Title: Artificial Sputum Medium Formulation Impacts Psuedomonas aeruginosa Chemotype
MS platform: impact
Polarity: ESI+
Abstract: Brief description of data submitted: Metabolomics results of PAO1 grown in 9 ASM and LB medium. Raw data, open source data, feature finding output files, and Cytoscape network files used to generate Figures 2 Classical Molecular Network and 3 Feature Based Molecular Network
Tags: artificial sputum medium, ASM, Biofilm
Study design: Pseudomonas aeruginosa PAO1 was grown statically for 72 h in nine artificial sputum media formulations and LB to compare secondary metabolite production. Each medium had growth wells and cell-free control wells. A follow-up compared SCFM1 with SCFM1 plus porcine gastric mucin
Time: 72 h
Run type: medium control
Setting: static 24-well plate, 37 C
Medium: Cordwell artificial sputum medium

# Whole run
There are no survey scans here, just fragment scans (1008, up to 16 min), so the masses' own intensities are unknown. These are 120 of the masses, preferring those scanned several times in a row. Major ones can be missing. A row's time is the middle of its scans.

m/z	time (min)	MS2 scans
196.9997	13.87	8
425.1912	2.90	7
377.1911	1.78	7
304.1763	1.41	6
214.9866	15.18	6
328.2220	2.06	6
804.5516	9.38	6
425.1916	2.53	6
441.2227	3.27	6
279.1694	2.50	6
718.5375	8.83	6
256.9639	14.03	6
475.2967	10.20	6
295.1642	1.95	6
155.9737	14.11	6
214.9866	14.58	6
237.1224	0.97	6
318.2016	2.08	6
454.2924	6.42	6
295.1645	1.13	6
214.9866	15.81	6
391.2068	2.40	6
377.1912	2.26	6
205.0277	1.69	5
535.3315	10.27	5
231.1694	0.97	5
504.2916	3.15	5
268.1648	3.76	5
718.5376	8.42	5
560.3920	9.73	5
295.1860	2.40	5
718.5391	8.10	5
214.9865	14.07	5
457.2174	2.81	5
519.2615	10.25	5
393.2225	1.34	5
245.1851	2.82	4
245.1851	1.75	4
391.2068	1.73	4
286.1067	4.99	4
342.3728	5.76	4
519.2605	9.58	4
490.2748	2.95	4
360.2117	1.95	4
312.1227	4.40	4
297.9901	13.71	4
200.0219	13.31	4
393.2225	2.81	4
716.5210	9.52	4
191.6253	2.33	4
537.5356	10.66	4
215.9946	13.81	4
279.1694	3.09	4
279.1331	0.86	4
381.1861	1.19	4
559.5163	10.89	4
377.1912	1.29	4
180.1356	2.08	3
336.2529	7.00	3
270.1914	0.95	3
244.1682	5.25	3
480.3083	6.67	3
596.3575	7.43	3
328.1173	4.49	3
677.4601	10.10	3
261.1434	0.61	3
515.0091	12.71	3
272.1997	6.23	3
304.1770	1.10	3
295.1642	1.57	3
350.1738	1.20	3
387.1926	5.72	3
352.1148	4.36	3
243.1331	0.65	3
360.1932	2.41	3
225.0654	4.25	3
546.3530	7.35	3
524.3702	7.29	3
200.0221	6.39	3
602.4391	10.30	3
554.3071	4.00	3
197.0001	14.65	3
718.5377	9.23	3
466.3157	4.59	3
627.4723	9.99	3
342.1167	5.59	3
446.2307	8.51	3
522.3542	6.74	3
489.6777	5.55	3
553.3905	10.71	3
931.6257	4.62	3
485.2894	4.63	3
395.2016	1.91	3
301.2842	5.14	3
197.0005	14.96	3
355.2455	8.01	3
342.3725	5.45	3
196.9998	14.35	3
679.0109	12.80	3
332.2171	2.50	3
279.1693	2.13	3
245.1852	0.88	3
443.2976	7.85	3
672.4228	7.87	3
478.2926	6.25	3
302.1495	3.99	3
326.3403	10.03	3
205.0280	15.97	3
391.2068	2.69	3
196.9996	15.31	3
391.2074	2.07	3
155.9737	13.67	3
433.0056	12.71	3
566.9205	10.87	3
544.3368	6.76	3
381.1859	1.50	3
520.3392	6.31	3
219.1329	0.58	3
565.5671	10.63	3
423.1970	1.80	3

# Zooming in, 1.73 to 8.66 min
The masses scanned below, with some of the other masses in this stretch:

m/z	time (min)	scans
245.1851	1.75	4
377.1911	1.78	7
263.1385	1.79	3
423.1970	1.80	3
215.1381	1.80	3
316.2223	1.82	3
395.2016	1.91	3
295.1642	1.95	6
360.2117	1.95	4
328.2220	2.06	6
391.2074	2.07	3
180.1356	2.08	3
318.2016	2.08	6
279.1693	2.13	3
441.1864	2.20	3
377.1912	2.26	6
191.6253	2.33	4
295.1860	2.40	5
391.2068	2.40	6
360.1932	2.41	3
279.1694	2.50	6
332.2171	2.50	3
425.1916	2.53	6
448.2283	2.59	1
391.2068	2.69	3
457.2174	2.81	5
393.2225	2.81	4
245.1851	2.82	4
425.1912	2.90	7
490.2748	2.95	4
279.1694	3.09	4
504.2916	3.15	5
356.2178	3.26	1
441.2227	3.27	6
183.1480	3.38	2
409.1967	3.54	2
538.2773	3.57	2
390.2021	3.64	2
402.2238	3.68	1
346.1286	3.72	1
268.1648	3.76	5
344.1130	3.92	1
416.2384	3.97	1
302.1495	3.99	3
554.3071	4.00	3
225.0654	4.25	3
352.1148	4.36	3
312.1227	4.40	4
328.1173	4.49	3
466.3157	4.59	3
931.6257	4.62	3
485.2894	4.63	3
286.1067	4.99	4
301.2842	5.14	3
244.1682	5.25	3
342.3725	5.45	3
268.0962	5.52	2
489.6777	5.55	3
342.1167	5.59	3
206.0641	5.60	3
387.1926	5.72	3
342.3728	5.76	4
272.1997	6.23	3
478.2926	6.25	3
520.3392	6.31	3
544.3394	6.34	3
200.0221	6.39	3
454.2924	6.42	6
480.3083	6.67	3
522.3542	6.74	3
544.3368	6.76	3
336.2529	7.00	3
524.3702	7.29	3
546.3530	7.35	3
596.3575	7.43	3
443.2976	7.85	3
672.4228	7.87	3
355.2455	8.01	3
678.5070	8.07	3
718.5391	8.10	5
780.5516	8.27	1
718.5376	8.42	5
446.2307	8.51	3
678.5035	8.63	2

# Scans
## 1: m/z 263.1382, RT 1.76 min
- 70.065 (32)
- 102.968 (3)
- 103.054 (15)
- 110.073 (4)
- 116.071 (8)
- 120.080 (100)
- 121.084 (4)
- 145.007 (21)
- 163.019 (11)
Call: [M+H]+ of C14H18N2O3; a weak lead is Prolylyphenylalanine, O=C(O)C(Cc1ccccc1)NC(=O)C1CCCN1 or something close to it. Estimated probability 0.65. Likely class: Carboxylic acids and derivatives.
Annotated peaks: 120.080: C8H10N+; 116.071: C5H10NO2+; 103.054: C8H7+; 70.065: C4H8N+

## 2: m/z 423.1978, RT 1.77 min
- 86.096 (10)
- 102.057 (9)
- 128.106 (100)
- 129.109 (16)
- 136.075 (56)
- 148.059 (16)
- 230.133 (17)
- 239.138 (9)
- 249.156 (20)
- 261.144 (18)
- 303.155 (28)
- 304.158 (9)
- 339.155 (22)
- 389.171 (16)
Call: Ion C17H31N2O10+, likely [M+H]+ of C17H30N2O10; structure open. Estimated probability 0.71. Likely class: Carboxylic acids and derivatives.
Chance of each structure for C17H30N2O10 [M+H]+: 11% N-Fructosyl isoleucylglutamate, CCC(C)C(NCC1(O)OCC(O)C(O)C1O)C(=O)NC(CCC(=O)O)C(=O)O; 89% not listed
Annotated peaks: 339.155: C16H23N2O6+; 303.155: C13H23N2O6+; 261.144: C11H21N2O5+; 239.138: C12H19N2O3+; 136.075: C8H10NO+; 128.106: C7H14NO+; 86.096: C5H12N+

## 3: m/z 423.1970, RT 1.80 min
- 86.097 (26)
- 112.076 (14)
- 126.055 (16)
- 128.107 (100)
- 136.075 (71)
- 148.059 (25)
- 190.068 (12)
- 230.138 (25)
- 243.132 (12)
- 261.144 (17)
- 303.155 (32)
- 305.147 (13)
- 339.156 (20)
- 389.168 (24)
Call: Ion C17H31N2O10+, likely [M+H]+ of C17H30N2O10; structure open. Estimated probability 0.71. Likely class: Carboxylic acids and derivatives.
Chance of each structure for C17H30N2O10 [M+H]+: 11% N-Fructosyl isoleucylglutamate, CCC(C)C(NCC1(O)OCC(O)C(O)C1O)C(=O)NC(CCC(=O)O)C(=O)O; 89% not listed
Annotated peaks: 389.168: C17H27NO9+•; 339.156: C16H23N2O6+; 305.147: C16H21N2O4+; 303.155: C13H23N2O6+; 261.144: C11H21N2O5+; 243.132: C11H19N2O4+; 230.138: C11H20NO4+; 148.059: C5H10NO4+; 136.075: C8H10NO+; 128.107: C7H14NO+; 126.055: C6H8NO2+; 112.076: C6H10NO+; 86.097: C5H12N+

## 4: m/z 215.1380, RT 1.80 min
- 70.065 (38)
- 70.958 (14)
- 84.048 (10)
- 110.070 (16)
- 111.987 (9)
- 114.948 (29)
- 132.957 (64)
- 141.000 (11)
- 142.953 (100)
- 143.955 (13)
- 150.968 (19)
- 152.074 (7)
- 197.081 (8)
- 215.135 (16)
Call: Likely inorganic or metal-containing ion. This scan alone may not settle the call. Estimated probability 0.78.

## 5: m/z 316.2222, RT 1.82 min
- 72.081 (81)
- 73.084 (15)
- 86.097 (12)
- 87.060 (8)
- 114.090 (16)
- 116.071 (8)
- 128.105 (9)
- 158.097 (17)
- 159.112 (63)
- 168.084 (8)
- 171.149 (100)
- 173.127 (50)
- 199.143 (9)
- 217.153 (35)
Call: Ion C15H30N3O4+, likely [M+H]+ of C15H29N3O4; structure open. Estimated probability 0.93.
Chance of each structure for C15H29N3O4 [M+H]+: 23% CC(C)C(N)C(=O)NC(C(=O)NC(C(=O)O)C(C)C)C(C)C; 77% not listed
Annotated peaks: 217.153: C10H21N2O3+; 199.143: C10H19N2O2+; 173.127: C8H17N2O2+; 171.149: C9H19N2O+; 159.112: C7H15N2O2+; 158.097: C11H12N+; 128.105: C7H14NO+; 116.071: C5H10NO2+; 114.090: C6H12NO+; 86.097: C5H12N+; 72.081: C4H10N+

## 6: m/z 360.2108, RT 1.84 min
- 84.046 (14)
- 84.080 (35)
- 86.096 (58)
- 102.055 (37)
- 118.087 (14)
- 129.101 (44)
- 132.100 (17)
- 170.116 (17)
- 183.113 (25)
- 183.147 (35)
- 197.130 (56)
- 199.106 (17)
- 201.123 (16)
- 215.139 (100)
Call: Ion C16H30N3O6+, likely [M+H]+ of C16H29N3O6; structure open. Estimated probability 0.96.
Annotated peaks: 215.139: C10H19N2O3+; 201.123: C9H17N2O3+; 199.106: C9H15N2O3+; 183.113: C9H15N2O2+; 170.116: C9H16NO2+; 129.101: C6H13N2O+; 102.055: C4H8NO2+; 86.096: C5H12N+; 84.080: C5H10N+

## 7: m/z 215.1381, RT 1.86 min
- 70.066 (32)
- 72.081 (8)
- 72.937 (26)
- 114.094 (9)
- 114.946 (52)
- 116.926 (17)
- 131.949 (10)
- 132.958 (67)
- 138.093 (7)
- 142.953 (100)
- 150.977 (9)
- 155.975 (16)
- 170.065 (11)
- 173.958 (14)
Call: Composition C10H19N2O3+; not identified further. Possibly formed in the source. Much of the strong signal is not assigned to this ion.

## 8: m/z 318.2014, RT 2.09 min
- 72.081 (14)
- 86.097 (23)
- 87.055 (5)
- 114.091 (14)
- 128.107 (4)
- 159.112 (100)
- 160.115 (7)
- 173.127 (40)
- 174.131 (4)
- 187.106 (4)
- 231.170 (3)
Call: Level 3: related to the [M+H]+ ion of Ser-Ile, CCC(C)C(NC(=O)C(N)CO)C(=O)O, with +C5H9NO (+99.0684 Da). 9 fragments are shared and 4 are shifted. So [M+H]+ of C14H27N3O5. Treat the relationship as a lead only.
Annotated peaks: 231.170: C11H23N2O3+; 187.106: C8H15N2O3+; 173.127: C8H17N2O2+; 159.112: C7H15N2O2+; 128.107: C7H14NO+; 87.055: C3H7N2O+; 86.097: C5H12N+; 72.081: C4H10N+

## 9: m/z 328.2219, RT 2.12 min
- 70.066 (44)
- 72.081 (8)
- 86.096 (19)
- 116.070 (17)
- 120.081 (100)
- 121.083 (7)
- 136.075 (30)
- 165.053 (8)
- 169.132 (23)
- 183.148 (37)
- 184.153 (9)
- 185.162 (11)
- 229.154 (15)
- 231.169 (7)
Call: Ion C16H30N3O4+, likely [M+H]+ of C16H29N3O4; structure open. Estimated probability 0.99.
Annotated peaks: 231.169: C11H23N2O3+; 229.154: C11H21N2O3+; 183.148: C10H19N2O+; 169.132: C9H17N2O+; 165.053: C9H9O3+; 136.075: C8H10NO+; 120.081: C8H10N+; 116.070: C5H10NO2+; 86.096: C5H12N+; 72.081: C4H10N+; 70.066: C4H8N+

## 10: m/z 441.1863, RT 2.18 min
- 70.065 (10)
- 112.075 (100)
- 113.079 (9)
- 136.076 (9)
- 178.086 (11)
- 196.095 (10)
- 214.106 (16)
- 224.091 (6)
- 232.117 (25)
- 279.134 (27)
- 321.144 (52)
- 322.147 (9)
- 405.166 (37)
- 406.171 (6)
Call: Ion C20H29N2O9+, likely [M+H]+ of C20H28N2O9; structure open. Estimated probability 0.98. Likely class: Carboxylic acids and derivatives.
Chance of each structure for C20H28N2O9 [M+H]+: 8% O=C(O)C(Cc1ccc(O)cc1)NC(=O)C1CCCN1CC1(O)OC(CO)C(O)C1O (in silico); 4% O=C(O)C(Cc1ccc(O)cc1)NC(=O)C1CCCN1CC(=O)C(O)C(O)C(O)CO (in silico); 88% not listed
Annotated peaks: 405.166: C20H25N2O7+; 321.144: C16H21N2O5+; 279.134: C14H19N2O4+; 232.117: C10H18NO5+; 224.091: C11H14NO4+; 214.106: C10H16NO4+; 178.086: C10H12NO2+; 136.076: C8H10NO+; 112.075: C6H10NO+; 70.065: C4H8N+

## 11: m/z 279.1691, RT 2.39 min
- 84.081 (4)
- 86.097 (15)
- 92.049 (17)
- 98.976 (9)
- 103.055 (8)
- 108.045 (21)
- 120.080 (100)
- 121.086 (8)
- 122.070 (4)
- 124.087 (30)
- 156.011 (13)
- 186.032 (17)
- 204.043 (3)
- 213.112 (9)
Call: Ion C15H23N2O3+, likely [M+H]+ of C15H22N2O3; structure open. Estimated probability 0.98. Likely class: Carboxylic acids and derivatives.
Chance of each structure for C15H22N2O3 [M+H]+: 6% H-Phe-Leu-OH, CC(C)CC(NC(=O)C(N)Cc1ccccc1)C(=O)O; 4% Phenylalanylisoleucine, CCC(C)C(NC(=O)C(N)Cc1ccccc1)C(=O)O; 90% not listed
Annotated peaks: 120.080: C8H10N+; 108.045: C6H6NO+; 103.055: C8H7+; 92.049: C6H6N+; 86.097: C5H12N+

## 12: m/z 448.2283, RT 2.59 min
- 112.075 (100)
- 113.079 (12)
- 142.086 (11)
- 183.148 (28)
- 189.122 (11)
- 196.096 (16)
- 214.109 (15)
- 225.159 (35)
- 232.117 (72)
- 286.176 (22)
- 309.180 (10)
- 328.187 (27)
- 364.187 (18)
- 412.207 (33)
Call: Ion C19H34N3O9+, likely [M+H]+ of C19H33N3O9; structure open. Estimated probability 0.97.
Annotated peaks: 412.207: C19H30N3O7+; 364.187: C18H26N3O5+; 309.180: C16H25N2O4+; 286.176: C13H24N3O4+; 232.117: C10H18NO5+; 225.159: C12H21N2O2+; 214.109: C13H14N2O+•; 196.096: C10H14NO3+; 189.122: C8H17N2O3+; 183.148: C10H19N2O+; 142.086: C7H12NO2+; 112.075: C6H10NO+

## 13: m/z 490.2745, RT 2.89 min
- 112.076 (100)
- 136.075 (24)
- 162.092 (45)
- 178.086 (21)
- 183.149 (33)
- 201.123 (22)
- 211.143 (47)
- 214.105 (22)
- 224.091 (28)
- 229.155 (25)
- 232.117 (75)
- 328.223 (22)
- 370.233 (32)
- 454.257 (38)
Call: Ion C22H40N3O9+, likely [M+H]+ of C22H39N3O9; structure open. Estimated probability 0.94. Likely class: Carboxylic acids and derivatives.
Chance of each structure for C22H39N3O9 [M+H]+: 6% CC(C)CC(NC(=O)C1CCCN1CC(=O)C(O)C(O)C(O)CO)C(=O)NC(C(=O)O)C(C)C (in silico); 3% CCC(C)C(NC(=O)C1CCCN1CC(=O)C(O)C(O)C(O)CO)C(=O)NC(C(=O)O)C(C)C (in silico); 3% CCC(C)C(NC(=O)C(NC(=O)C1CCCN1CC(=O)C(O)C(O)C(O)CO)C(C)C)C(=O)O (in silico); 88% not listed
Annotated peaks: 370.233: C18H32N3O5+; 328.223: C16H30N3O4+; 232.117: C10H18NO5+; 229.155: C11H21N2O3+; 224.091: C11H14NO4+; 214.105: C10H16NO4+; 211.143: C11H19N2O2+; 201.123: C9H17N2O3+; 183.149: C10H19N2O+; 178.086: C10H12NO2+; 136.075: C8H10NO+; 112.076: C6H10NO+

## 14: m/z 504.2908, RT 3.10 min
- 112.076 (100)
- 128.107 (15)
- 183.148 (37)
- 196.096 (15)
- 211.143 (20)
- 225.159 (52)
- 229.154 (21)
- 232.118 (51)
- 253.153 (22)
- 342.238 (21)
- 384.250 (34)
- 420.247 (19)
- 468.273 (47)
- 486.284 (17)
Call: Ion C23H42N3O9+, likely [M+H]+ of C23H41N3O9; structure open. Estimated probability 0.92.
Annotated peaks: 420.247: C22H34N3O5+; 384.250: C19H34N3O5+; 342.238: C17H32N3O4+; 253.153: C13H21N2O3+; 232.118: C10H18NO5+; 229.154: C11H21N2O3+; 225.159: C12H21N2O2+; 211.143: C11H19N2O2+; 196.096: C10H14NO3+; 183.148: C10H19N2O+; 128.107: C7H14NO+; 112.076: C6H10NO+

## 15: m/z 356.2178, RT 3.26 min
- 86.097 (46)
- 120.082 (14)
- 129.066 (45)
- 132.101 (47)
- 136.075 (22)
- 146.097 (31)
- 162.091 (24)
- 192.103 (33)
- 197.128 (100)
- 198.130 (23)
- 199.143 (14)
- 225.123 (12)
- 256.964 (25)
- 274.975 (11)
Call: Ion C17H30N3O5+, likely [M+H]+ of C17H29N3O5; structure open. Estimated probability 0.91.
Chance of each structure for C17H29N3O5 [M+H]+: 7% CCC(C)C(NC(=O)C(NC(=O)C1CCC(=O)N1)C(C)CC)C(=O)O (in silico); 4% CCC(C)C(NC(=O)C1CCC(=O)N1)C(=O)NC(CC(C)C)C(=O)O (in silico); 4% CCC(C)C(NC(=O)C(CC(C)C)NC(=O)C1CCC(=O)N1)C(=O)O (in silico); 85% not listed
Annotated peaks: 225.123: C11H17N2O3+; 199.143: C10H19N2O2+; 197.128: C10H17N2O2+; 162.091: C10H12NO+; 146.097: C10H12N+; 136.075: C8H10NO+; 132.101: C6H14NO2+; 129.066: C5H9N2O2+; 86.097: C5H12N+

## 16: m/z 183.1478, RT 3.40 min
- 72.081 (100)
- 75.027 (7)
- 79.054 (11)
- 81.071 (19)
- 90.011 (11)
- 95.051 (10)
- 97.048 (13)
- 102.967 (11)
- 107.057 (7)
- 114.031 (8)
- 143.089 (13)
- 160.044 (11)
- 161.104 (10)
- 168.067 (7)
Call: Ion C10H19N2O+, likely [M+H]+ of C10H18N2O; structure open. This scan alone may not settle the call. Estimated probability 0.86.
Annotated peaks: 79.054: C6H7+; 72.081: C4H10N+

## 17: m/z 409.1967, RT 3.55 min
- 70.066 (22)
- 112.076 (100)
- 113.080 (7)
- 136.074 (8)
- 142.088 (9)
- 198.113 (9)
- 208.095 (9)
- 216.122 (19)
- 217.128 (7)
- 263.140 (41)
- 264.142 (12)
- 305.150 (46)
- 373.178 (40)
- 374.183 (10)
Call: Ion C20H29N2O7+, likely [M+H]+ of C20H28N2O7; structure open. Estimated probability 0.87. Likely class: Carboxylic acids and derivatives.
Chance of each structure for C20H28N2O7 [M+H]+: 15% CC1OC(N2CCCC2C(=O)NC(Cc2ccccc2)C(=O)O)C(O)C(O)C1O (in silico); 85% not listed
Annotated peaks: 305.150: C16H21N2O4+; 263.140: C19H19O+; 216.122: C10H18NO4+; 208.095: C11H14NO3+; 198.113: C10H16NO3+; 136.074: C8H10NO+; 112.076: C6H10NO+; 70.066: C4H8N+

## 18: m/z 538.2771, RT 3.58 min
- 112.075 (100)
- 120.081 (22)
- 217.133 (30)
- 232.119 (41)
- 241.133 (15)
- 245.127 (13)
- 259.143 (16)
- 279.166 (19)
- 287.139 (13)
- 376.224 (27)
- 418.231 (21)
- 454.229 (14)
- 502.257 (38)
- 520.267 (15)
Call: Ion C26H40N3O9+, likely [M+H]+ of C26H39N3O9; structure open. Estimated probability 0.70.
Chance of each structure for C26H39N3O9 [M+H]+: 9% CC(C)CC(NC(=O)C(Cc1ccccc1)NC(=O)C1CCCN1CC(=O)C(O)C(O)C(O)CO)C(=O)O (in silico); 8% CCC(C)C(NC(=O)C(Cc1ccccc1)NC(=O)C1CCCN1CC(=O)C(O)C(O)C(O)CO)C(=O)O (in silico); 83% not listed
Annotated peaks: 520.267: C26H38N3O8+; 502.257: C26H36N3O7+; 454.229: C22H34N2O8+•; 418.231: C22H32N3O5+; 287.139: C16H19N2O3+; 259.143: C15H19N2O2+; 245.127: C14H17N2O2+; 241.133: C15H17N2O+; 232.119: C13H16N2O2+•; 217.133: C13H17N2O+; 120.081: C8H10N+; 112.075: C6H10NO+

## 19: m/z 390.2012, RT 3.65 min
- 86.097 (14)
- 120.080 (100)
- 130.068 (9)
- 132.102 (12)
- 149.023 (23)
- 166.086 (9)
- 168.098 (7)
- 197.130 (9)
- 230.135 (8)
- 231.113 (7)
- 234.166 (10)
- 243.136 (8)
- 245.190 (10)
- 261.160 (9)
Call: Best ion formula, uncertain: C20H28N3O5+. Estimated probability 0.54.
Annotated peaks: 261.160: C15H21N2O2+; 245.190: C17H25O+; 231.113: C13H15N2O2+; 168.098: C4H14N3O4+; 166.086: C9H12NO2+; 149.023: C8H5O3+; 132.102: C6H14NO2+; 120.080: C8H10N+; 86.097: C5H12N+

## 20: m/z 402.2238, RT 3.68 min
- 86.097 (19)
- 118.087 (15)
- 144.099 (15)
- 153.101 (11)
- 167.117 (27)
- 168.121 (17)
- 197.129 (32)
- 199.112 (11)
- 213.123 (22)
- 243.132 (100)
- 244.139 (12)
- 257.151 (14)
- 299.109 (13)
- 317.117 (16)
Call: By mass alone: 118.087 C5H12NO2+, 86.097 C5H12N+. Formula: undetermined. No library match.

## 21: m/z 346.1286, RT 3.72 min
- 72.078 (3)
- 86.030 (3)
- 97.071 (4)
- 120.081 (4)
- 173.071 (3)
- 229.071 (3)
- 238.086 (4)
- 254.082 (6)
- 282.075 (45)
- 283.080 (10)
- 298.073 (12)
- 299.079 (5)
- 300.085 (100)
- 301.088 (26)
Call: Ion C18H20NO6+, likely [M+H]+ of C18H19NO6; structure open. Estimated probability 0.83.
Annotated peaks: 300.085: C16H14NO5+; 282.075: C16H12NO4+; 254.082: C15H12NO3+; 120.081: C8H10N+

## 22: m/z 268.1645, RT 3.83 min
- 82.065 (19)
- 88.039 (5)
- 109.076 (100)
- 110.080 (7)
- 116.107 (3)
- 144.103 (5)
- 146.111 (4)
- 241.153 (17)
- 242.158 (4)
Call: Ion C13H22N3O3+, likely [M+H]+ of C13H21N3O3; structure open. Estimated probability 0.80. Likely class: Carboxylic acids and derivatives.
Annotated peaks: 241.153: C12H21N2O3+; 109.076: C6H9N2+; 88.039: C3H6NO2+; 82.065: C5H8N+

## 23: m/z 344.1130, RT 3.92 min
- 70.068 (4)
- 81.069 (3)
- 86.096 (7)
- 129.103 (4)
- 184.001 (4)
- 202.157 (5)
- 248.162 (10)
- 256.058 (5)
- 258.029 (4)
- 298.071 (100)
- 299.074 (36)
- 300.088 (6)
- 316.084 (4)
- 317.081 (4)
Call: Best ion formula, uncertain: C18H18NO6+. This scan alone may not settle the call. Estimated probability 0.88.
Annotated peaks: 298.071: C16H12NO5+

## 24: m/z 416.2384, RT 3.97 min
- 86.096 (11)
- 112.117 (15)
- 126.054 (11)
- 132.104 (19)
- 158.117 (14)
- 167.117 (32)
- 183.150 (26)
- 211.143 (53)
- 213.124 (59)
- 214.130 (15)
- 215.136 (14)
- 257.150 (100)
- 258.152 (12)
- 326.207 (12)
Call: By mass alone: 86.096 C5H12N+. Ranked ion formulas (unconfirmed): C19H34N3O7+, score 0.39. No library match.

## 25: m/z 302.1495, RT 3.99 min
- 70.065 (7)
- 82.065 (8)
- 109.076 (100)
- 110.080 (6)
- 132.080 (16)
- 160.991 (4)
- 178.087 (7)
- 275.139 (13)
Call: Ion C16H20N3O3+, likely [M+H]+ of C16H19N3O3; structure open. Estimated probability 0.97. Likely class: Carboxylic acids and derivatives.
Chance of each structure for C16H19N3O3 [M+H]+: 22% N#CCN1CCCC1C(=O)NC(Cc1ccccc1)C(=O)O (in silico); 78% not listed
Annotated peaks: 275.139: C15H19N2O3+; 132.080: C9H10N+; 109.076: C6H9N2+; 82.065: C5H8N+; 70.065: C4H8N+

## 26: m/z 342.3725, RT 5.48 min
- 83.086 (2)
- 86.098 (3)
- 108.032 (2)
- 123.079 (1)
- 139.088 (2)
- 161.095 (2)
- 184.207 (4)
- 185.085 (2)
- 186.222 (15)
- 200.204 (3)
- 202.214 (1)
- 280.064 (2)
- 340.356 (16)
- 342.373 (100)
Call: Best ion formula, uncertain: C22H48NO+.

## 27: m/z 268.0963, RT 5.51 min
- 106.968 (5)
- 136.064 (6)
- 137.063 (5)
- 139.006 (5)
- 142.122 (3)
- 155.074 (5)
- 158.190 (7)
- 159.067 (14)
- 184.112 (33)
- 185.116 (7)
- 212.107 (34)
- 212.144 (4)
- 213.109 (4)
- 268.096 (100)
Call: Composition C16H14NO3+; not identified further. Estimated probability 0.92.
Annotated peaks: 268.096: precursor; 212.107: C14H14NO+; 184.112: C13H14N+; 159.067: C10H9NO+•

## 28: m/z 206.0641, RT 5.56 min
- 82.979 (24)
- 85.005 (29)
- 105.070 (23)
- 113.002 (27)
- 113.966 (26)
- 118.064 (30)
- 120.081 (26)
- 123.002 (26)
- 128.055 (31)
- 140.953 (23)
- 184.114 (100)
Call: By mass alone: 120.081 C8H10N+, 118.064 C8H8N+, 105.070 C8H9+. Formula: undetermined. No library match.

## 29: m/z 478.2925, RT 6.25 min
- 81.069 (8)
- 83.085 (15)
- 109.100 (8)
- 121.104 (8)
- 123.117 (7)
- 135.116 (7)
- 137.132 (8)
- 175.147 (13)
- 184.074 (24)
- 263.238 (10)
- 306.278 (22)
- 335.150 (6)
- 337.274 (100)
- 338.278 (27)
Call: Composition C23H45NO7P+; not identified further. Estimated probability 0.98. Likely class: Glycerophospholipids.
Annotated peaks: 337.274: C21H37O3+; 306.278: C20H36NO+; 263.238: C18H31O+; 175.147: C13H19+; 137.132: C10H17+; 135.116: C10H15+; 123.117: C9H15+; 109.100: C8H13+; 83.085: C6H11+; 81.069: C6H9+

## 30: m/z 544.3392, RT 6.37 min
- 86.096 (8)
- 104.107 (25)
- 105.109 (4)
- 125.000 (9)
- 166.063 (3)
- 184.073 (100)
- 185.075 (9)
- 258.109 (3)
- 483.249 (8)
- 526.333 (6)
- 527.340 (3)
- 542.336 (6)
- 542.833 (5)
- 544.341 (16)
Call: LPC 20:4, C28H50NO7P, [M+H]+; lysophosphatidylcholine by its class-specific fragments. Double-bond position and branching are not determined.
Annotated peaks: 184.073: C5H15NO4P+; 125.000: C2H6O4P+; 104.107: C5H14NO+; 86.096: C5H12N+

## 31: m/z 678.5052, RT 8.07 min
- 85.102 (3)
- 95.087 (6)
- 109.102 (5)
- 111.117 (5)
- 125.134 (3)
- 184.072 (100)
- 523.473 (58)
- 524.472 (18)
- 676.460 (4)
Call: Level 3: PC 28:0 | C36H72NO8P | [M+H]+.
Annotated peaks: 523.473: C33H63O4+; 184.072: C5H15NO4P+; 111.117: C8H15+

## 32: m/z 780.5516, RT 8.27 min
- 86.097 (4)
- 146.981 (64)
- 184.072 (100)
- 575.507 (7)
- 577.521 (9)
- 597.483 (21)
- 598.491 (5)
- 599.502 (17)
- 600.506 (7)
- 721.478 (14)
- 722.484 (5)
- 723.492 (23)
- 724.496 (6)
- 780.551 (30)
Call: Composition C42H80NNaO8P+; not identified further. Estimated probability 0.98. Likely class: Glycerophospholipids.
Annotated peaks: 780.551: precursor; 723.492: C39H73NaO8P+; 721.478: C39H71NaO8P+; 146.981: C2H5NaO4P+; 86.097: C5H12N+

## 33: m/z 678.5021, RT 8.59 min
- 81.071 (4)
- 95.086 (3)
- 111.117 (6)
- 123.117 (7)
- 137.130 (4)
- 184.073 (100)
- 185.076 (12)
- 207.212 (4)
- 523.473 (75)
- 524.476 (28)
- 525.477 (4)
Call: PC 28:0, C36H72NO8P, [M+H]+; phosphatidylcholine by its class-specific fragments.
Annotated peaks: 523.473: C33H63O4+; 184.073: C5H15NO4P+; 123.117: C9H15+; 111.117: C8H15+

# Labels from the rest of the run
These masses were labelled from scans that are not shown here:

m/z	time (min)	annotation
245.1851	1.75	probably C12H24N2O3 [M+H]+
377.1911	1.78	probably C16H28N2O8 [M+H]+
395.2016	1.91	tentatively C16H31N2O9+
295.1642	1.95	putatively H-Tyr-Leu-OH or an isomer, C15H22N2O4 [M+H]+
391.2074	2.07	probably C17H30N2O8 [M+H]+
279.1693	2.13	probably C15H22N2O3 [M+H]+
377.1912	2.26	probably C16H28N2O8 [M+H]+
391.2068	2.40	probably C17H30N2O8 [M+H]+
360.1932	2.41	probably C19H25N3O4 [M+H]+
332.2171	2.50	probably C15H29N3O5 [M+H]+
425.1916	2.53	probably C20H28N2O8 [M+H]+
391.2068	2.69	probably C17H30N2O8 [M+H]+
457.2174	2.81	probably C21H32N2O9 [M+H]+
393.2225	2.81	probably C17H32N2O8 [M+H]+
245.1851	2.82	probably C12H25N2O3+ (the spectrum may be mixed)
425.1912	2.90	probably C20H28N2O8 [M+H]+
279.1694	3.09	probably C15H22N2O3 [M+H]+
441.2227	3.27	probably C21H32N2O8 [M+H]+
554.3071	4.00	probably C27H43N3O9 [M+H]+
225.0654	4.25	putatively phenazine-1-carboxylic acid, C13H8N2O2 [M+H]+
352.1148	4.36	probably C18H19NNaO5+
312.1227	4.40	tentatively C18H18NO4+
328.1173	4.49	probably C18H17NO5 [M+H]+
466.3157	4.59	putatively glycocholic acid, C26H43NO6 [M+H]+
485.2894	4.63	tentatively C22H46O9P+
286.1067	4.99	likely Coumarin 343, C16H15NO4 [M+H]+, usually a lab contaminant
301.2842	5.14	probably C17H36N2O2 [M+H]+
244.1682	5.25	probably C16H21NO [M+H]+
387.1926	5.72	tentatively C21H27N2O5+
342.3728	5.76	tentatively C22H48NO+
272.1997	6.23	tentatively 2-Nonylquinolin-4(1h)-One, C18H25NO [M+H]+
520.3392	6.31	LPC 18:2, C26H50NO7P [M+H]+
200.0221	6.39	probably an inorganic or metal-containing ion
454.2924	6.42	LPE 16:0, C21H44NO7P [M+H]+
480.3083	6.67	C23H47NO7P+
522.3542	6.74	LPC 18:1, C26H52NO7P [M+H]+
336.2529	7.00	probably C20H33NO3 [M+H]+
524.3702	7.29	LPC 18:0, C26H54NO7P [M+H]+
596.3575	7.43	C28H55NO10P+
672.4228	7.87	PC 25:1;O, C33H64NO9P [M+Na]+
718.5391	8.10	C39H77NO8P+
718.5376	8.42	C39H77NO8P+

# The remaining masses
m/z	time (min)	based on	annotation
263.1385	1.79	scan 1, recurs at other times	tentatively Prolylyphenylalanine or an isomer, C14H18N2O3 [M+H]+ (perhaps background, or a peak's tail)
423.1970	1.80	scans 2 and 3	probably C17H30N2O10 [M+H]+
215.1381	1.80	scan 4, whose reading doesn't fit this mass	unknown
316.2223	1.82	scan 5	probably C15H29N3O4 [M+H]+
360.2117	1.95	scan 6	probably C16H29N3O6 [M+H]+
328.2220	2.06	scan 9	probably C16H29N3O4 [M+H]+
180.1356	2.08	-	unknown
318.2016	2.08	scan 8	probably C14H27N3O5 [M+H]+
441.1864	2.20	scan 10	probably C20H28N2O9 [M+H]+
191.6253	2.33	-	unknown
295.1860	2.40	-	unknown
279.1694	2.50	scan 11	probably C15H22N2O3 [M+H]+
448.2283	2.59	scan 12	probably C19H33N3O9 [M+H]+
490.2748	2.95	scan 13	probably C22H39N3O9 [M+H]+
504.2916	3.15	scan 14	probably C23H41N3O9 [M+H]+
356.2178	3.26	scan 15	probably C17H29N3O5 [M+H]+
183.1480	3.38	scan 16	probably C10H18N2O [M+H]+
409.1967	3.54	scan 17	probably C20H28N2O7 [M+H]+
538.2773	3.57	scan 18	probably C26H39N3O9 [M+H]+
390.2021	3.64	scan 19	tentatively C20H28N3O5+
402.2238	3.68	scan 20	unknown
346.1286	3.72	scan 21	probably C18H19NO6 [M+H]+
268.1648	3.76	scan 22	probably C13H21N3O3 [M+H]+
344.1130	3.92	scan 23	tentatively C18H18NO6+
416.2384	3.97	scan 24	unknown
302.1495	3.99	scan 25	probably C16H19N3O3 [M+H]+
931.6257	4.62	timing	probably [2M+H]+ of the molecule that gives 466.3157 (putatively glycocholic acid)
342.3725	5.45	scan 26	tentatively C22H48NO+
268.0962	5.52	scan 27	C16H14NO3+
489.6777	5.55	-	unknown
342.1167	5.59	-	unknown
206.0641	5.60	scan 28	unknown
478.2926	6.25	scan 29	C23H45NO7P+
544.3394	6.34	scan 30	LPC 20:4, C28H50NO7P [M+H]+
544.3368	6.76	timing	probably [M+Na]+ of the molecule that gives 522.3542 (LPC 18:1)
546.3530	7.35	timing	probably [M+Na]+ of the molecule that gives 524.3702 (LPC 18:0)
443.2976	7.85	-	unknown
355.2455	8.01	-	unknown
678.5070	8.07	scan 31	PC 28:0, C36H72NO8P [M+H]+
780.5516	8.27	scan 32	C42H80NNaO8P+
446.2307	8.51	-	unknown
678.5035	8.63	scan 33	PC 28:0, C36H72NO8P [M+H]+

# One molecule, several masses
- At 4.59 min, 2 masses probably come from one molecule, putatively glycocholic acid (C26H43NO6): 466.3157 [M+H]+ and 931.6257 [2M+H]+.
- At 6.74 min, 2 masses probably come from one molecule, LPC 18:1 (C26H52NO7P): 522.3542 [M+H]+ and 544.3368 [M+Na]+.
- At 7.29 min, 2 masses probably come from one molecule, LPC 18:0 (C26H54NO7P): 524.3702 [M+H]+ and 546.3530 [M+Na]+.